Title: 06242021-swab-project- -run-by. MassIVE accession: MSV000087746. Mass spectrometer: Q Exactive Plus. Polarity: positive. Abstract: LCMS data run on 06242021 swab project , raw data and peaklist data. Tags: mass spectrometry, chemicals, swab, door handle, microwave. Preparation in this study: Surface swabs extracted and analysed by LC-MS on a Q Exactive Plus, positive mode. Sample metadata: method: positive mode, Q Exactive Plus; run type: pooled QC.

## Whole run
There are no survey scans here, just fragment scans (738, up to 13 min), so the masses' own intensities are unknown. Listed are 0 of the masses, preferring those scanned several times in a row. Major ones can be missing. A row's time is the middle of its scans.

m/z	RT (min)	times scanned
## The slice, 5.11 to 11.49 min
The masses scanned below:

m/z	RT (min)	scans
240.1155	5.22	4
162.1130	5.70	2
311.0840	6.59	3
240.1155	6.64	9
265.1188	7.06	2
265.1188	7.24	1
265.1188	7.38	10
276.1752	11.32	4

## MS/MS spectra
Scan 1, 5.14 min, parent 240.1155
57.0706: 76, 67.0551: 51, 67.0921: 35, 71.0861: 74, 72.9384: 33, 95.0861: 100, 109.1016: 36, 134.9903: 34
Ion formula probably C13H19ClNO+. Estimated probability 0.78.
Annotated peaks: 57.0706 C4H9+ (loss of C9H10ClNO); 67.0551 C5H7+ (loss of C8H12ClNO); 71.0861 C5H11+ (loss of C8H8ClNO); 95.0861 C7H11+ (loss of C6H8ClNO); 109.1016 C8H13+ (loss of C5H6ClNO)

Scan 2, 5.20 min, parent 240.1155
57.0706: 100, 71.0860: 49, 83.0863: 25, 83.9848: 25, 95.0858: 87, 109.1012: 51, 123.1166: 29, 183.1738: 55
Ion formula probably C13H19ClNO+. Estimated probability 0.54.
Annotated peaks: 57.0706 C4H9+ (loss of C9H10ClNO); 71.0860 C5H11+ (loss of C8H8ClNO); 83.0863 C6H11+ (loss of C7H8ClNO); 95.0858 C7H11+ (loss of C6H8ClNO); 109.1012 C8H13+ (loss of C5H6ClNO); 123.1166 C9H15+ (loss of C4H4ClNO)

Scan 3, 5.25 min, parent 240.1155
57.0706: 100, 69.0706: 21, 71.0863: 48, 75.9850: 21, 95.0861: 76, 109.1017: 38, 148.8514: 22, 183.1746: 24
Ion formula probably C13H19ClNO+. Estimated probability 0.54.
Annotated peaks: 57.0706 C4H9+ (loss of C9H10ClNO); 69.0706 C5H9+ (loss of C8H10ClNO); 71.0863 C5H11+ (loss of C8H8ClNO); 95.0861 C7H11+ (loss of C6H8ClNO); 109.1017 C8H13+ (loss of C5H6ClNO)

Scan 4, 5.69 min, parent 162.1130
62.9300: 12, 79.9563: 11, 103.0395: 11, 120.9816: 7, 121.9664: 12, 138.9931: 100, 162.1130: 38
Ion formula probably C7H16NO3+. This spectrum alone may not be enough to confirm it. Some main peaks are unassigned, so the spectrum may be mixed.

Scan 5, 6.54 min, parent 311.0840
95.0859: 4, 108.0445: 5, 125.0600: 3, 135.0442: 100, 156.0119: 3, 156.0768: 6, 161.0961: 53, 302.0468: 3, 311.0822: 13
Ion formula probably C12H15N4O4S+. Estimated probability 0.53.
Annotated peaks: 108.0445 C6H6NO+; 135.0442 C8H7O2+ (loss of C4H8N4O2S); 156.0768 C6H10N3O2+ (loss of C6H5NO2S); 311.0822 precursor

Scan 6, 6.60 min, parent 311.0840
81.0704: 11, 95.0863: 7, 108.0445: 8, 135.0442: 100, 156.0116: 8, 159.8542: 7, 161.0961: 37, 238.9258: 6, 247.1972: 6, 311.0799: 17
Ion formula probably C12H15N4O4S+. Estimated probability 0.53.
Annotated peaks: 81.0704 C6H9+; 95.0863 C7H11+; 108.0445 C6H6NO+; 135.0442 C8H7O2+ (loss of C4H8N4O2S); 156.0116 C6H6NO2S+ (loss of C6H9N3O2); 311.0799 precursor

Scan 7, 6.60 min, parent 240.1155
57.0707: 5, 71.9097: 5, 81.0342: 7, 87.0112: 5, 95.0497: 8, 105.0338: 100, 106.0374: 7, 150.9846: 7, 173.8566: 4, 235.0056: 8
Ion formula probably C13H19ClNO+. Estimated probability 0.79.
Annotated peaks: 57.0707 C4H9+ (loss of C9H10ClNO); 81.0342 C5H5O+ (loss of C8H14ClN); 95.0497 C6H7O+ (loss of C7H12ClN); 105.0338 C7H5O+ (loss of C6H14ClN)

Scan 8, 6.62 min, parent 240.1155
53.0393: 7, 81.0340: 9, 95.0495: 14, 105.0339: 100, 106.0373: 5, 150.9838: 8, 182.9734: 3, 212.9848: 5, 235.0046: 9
Ion formula probably C13H19ClNO+. Estimated probability 0.79. Likely class: Benzene and substituted derivatives.
Annotated peaks: 53.0393 C4H5+ (loss of C9H14ClNO); 81.0340 C5H5O+ (loss of C8H14ClN); 95.0495 C6H7O+ (loss of C7H12ClN); 105.0339 C7H5O+ (loss of C6H14ClN)

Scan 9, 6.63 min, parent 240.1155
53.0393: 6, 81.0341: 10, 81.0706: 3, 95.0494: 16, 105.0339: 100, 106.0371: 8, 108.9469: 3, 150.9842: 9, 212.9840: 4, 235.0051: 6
Ion formula probably C13H19ClNO+. Estimated probability 0.79.
Annotated peaks: 53.0393 C4H5+ (loss of C9H14ClNO); 81.0341 C5H5O+ (loss of C8H14ClN); 95.0494 C6H7O+ (loss of C7H12ClN); 105.0339 C7H5O+ (loss of C6H14ClN)

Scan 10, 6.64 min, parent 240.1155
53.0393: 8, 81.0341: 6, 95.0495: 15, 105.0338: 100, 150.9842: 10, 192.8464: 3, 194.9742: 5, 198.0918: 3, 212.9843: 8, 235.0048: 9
Ion formula probably C13H19ClNO+. Estimated probability 0.79. Likely class: Benzene and substituted derivatives.
Annotated peaks: 53.0393 C4H5+ (loss of C9H14ClNO); 81.0341 C5H5O+ (loss of C8H14ClN); 95.0495 C6H7O+ (loss of C7H12ClN); 105.0338 C7H5O+ (loss of C6H14ClN)

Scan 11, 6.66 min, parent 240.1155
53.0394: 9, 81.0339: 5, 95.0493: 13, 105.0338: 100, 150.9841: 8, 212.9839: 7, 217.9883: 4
Ion formula probably C13H19ClNO+. Estimated probability 0.79. Likely class: Benzene and substituted derivatives.
Annotated peaks: 53.0394 C4H5+ (loss of C9H14ClNO); 81.0339 C5H5O+ (loss of C8H14ClN); 95.0493 C6H7O+ (loss of C7H12ClN); 105.0338 C7H5O+ (loss of C6H14ClN)

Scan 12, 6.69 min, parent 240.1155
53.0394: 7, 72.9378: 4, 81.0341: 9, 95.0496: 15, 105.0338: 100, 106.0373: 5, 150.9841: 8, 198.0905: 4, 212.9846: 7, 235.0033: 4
Ion formula probably C13H19ClNO+. Estimated probability 0.79. Likely class: Benzene and substituted derivatives.
Annotated peaks: 53.0394 C4H5+ (loss of C9H14ClNO); 81.0341 C5H5O+ (loss of C8H14ClN); 95.0496 C6H7O+ (loss of C7H12ClN); 105.0338 C7H5O+ (loss of C6H14ClN)

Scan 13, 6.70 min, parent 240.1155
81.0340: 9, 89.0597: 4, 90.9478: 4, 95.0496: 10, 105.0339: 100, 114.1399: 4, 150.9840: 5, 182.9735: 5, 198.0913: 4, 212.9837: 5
Ion formula probably C13H19ClNO+. Estimated probability 0.79.
Annotated peaks: 81.0340 C5H5O+ (loss of C8H14ClN); 95.0496 C6H7O+ (loss of C7H12ClN); 105.0339 C7H5O+ (loss of C6H14ClN)

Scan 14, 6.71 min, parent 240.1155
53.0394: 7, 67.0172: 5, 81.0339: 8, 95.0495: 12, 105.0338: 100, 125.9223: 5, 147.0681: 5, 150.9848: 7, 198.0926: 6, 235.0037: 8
Ion formula probably C13H19ClNO+. Estimated probability 0.79. Likely class: Benzene and substituted derivatives.
Annotated peaks: 53.0394 C4H5+ (loss of C9H14ClNO); 67.0172 C4H3O+ (loss of C9H16ClN); 81.0339 C5H5O+ (loss of C8H14ClN); 95.0495 C6H7O+ (loss of C7H12ClN); 105.0338 C7H5O+ (loss of C6H14ClN)

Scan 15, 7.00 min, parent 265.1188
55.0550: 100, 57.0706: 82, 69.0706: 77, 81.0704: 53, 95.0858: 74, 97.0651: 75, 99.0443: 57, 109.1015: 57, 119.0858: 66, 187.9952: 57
Ion formula probably C13H17N2O4+. Estimated probability 0.70.
Annotated peaks: 55.0550 C4H7+; 57.0706 C4H9+; 69.0706 C5H9+ (loss of C8H8N2O4); 81.0704 C6H9+ (loss of C7H8N2O4); 95.0858 C7H11+ (loss of C6H6N2O4); 97.0651 C6H9O+ (loss of C7H8N2O3); 99.0443 C5H7O2+ (loss of C8H10N2O2); 109.1015 C8H13+ (loss of C5H4N2O4); 119.0858 C9H11+ (loss of C4H6N2O4)

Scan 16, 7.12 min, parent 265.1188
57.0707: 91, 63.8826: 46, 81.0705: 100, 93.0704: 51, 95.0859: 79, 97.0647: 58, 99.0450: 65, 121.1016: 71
Ion formula C13H17N2O4+; adduct and structure open. This scan alone may not settle the call. Estimated probability 0.93.
Annotated peaks: 57.0707 C4H9+; 81.0705 C6H9+ (loss of C7H8N2O4); 93.0704 C7H9+ (loss of C6H8N2O4); 95.0859 C7H11+ (loss of C6H6N2O4); 97.0647 C6H9O+ (loss of C7H8N2O3); 99.0450 C5H7O2+ (loss of C8H10N2O2); 121.1016 C9H13+ (loss of C4H4N2O4)

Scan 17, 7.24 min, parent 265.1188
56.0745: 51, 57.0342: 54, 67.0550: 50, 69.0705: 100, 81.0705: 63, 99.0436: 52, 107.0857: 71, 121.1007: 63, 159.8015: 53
Ion formula probably C13H17N2O4+. Estimated probability 0.76.
Annotated peaks: 57.0342 C3H5O+; 67.0550 C5H7+ (loss of C8H10N2O4); 69.0705 C5H9+ (loss of C8H8N2O4); 81.0705 C6H9+ (loss of C7H8N2O4); 99.0436 C5H7O2+ (loss of C8H10N2O2); 107.0857 C8H11+ (loss of C5H6N2O4); 121.1007 C9H13+ (loss of C4H4N2O4)

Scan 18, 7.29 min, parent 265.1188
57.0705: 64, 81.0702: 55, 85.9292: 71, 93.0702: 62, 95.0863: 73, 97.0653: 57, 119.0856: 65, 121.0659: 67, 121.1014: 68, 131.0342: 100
Ion formula probably C13H17N2O4+. This scan alone may not settle the call. Estimated probability 0.78.
Annotated peaks: 57.0705 C4H9+; 81.0702 C6H9+ (loss of C7H8N2O4); 93.0702 C7H9+ (loss of C6H8N2O4); 95.0863 C7H11+ (loss of C6H6N2O4); 97.0653 C6H9O+ (loss of C7H8N2O3); 119.0856 C9H11+ (loss of C4H6N2O4); 121.1014 C9H13+ (loss of C4H4N2O4); 131.0342 C5H7O4+ (loss of C8H10N2)

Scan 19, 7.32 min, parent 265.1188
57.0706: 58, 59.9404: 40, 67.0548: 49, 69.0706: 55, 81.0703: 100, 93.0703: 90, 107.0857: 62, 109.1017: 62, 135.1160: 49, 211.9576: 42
Ion C13H17N2O4+, likely [M+H]+ of C13H16N2O4; structure open. Estimated probability 0.82.
Annotated peaks: 57.0706 C4H9+; 67.0548 C5H7+ (loss of C8H10N2O4); 69.0706 C5H9+ (loss of C8H8N2O4); 81.0703 C6H9+ (loss of C7H8N2O4); 93.0703 C7H9+ (loss of C6H8N2O4); 107.0857 C8H11+ (loss of C5H6N2O4); 109.1017 C8H13+ (loss of C5H4N2O4); 135.1160 C10H15+ (loss of C3H2N2O4)

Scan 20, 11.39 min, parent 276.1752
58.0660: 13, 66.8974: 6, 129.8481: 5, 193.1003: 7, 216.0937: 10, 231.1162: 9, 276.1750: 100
Ion C20H22N+, likely [M+H]+ of C20H21N; structure open. Estimated probability 0.95.
Candidates for C20H21N [M+H]+, with the chance of each: cyclobenzaprine, CN(C)CCC=C1c2ccccc2C=Cc2ccccc21 0.29; other 0.71
Annotated peaks: 58.0660 C3H8N+; 216.0937 C17H12+•; 231.1162 C18H15+ (loss of C2H7N); 276.1750 precursor

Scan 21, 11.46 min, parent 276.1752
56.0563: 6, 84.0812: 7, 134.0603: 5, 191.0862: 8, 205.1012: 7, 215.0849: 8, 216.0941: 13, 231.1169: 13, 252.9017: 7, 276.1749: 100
Ion formula C20H22N+; adduct and structure open. Estimated probability 0.99.
Annotated peaks: 84.0812 C5H10N+ (loss of C15H12); 191.0862 C15H11+ (loss of C5H11N); 205.1012 C16H13+ (loss of C4H9N); 216.0941 C17H12+•; 231.1169 C18H15+ (loss of C2H7N); 276.1749 precursor

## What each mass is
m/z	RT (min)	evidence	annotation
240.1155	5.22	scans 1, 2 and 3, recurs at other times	tentatively C13H19ClNO+ (perhaps background, or a peak's tail)
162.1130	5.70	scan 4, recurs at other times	tentatively C7H16NO3+ (the spectrum may be mixed) (perhaps background, or a peak's tail)
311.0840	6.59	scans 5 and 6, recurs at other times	tentatively C12H15N4O4S+ (perhaps background, or a peak's tail)
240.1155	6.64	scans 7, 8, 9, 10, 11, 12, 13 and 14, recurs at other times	tentatively C13H19ClNO+ (perhaps background, or a peak's tail)
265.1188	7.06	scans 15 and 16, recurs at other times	tentatively C13H17N2O4+ (perhaps background, or a peak's tail)
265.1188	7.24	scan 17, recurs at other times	tentatively C13H17N2O4+ (perhaps background, or a peak's tail)
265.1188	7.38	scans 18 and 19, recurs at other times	probably C13H16N2O4 [M+H]+ (perhaps background, or a peak's tail)
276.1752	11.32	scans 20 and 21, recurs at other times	probably C20H21N [M+H]+ (perhaps background, or a peak's tail)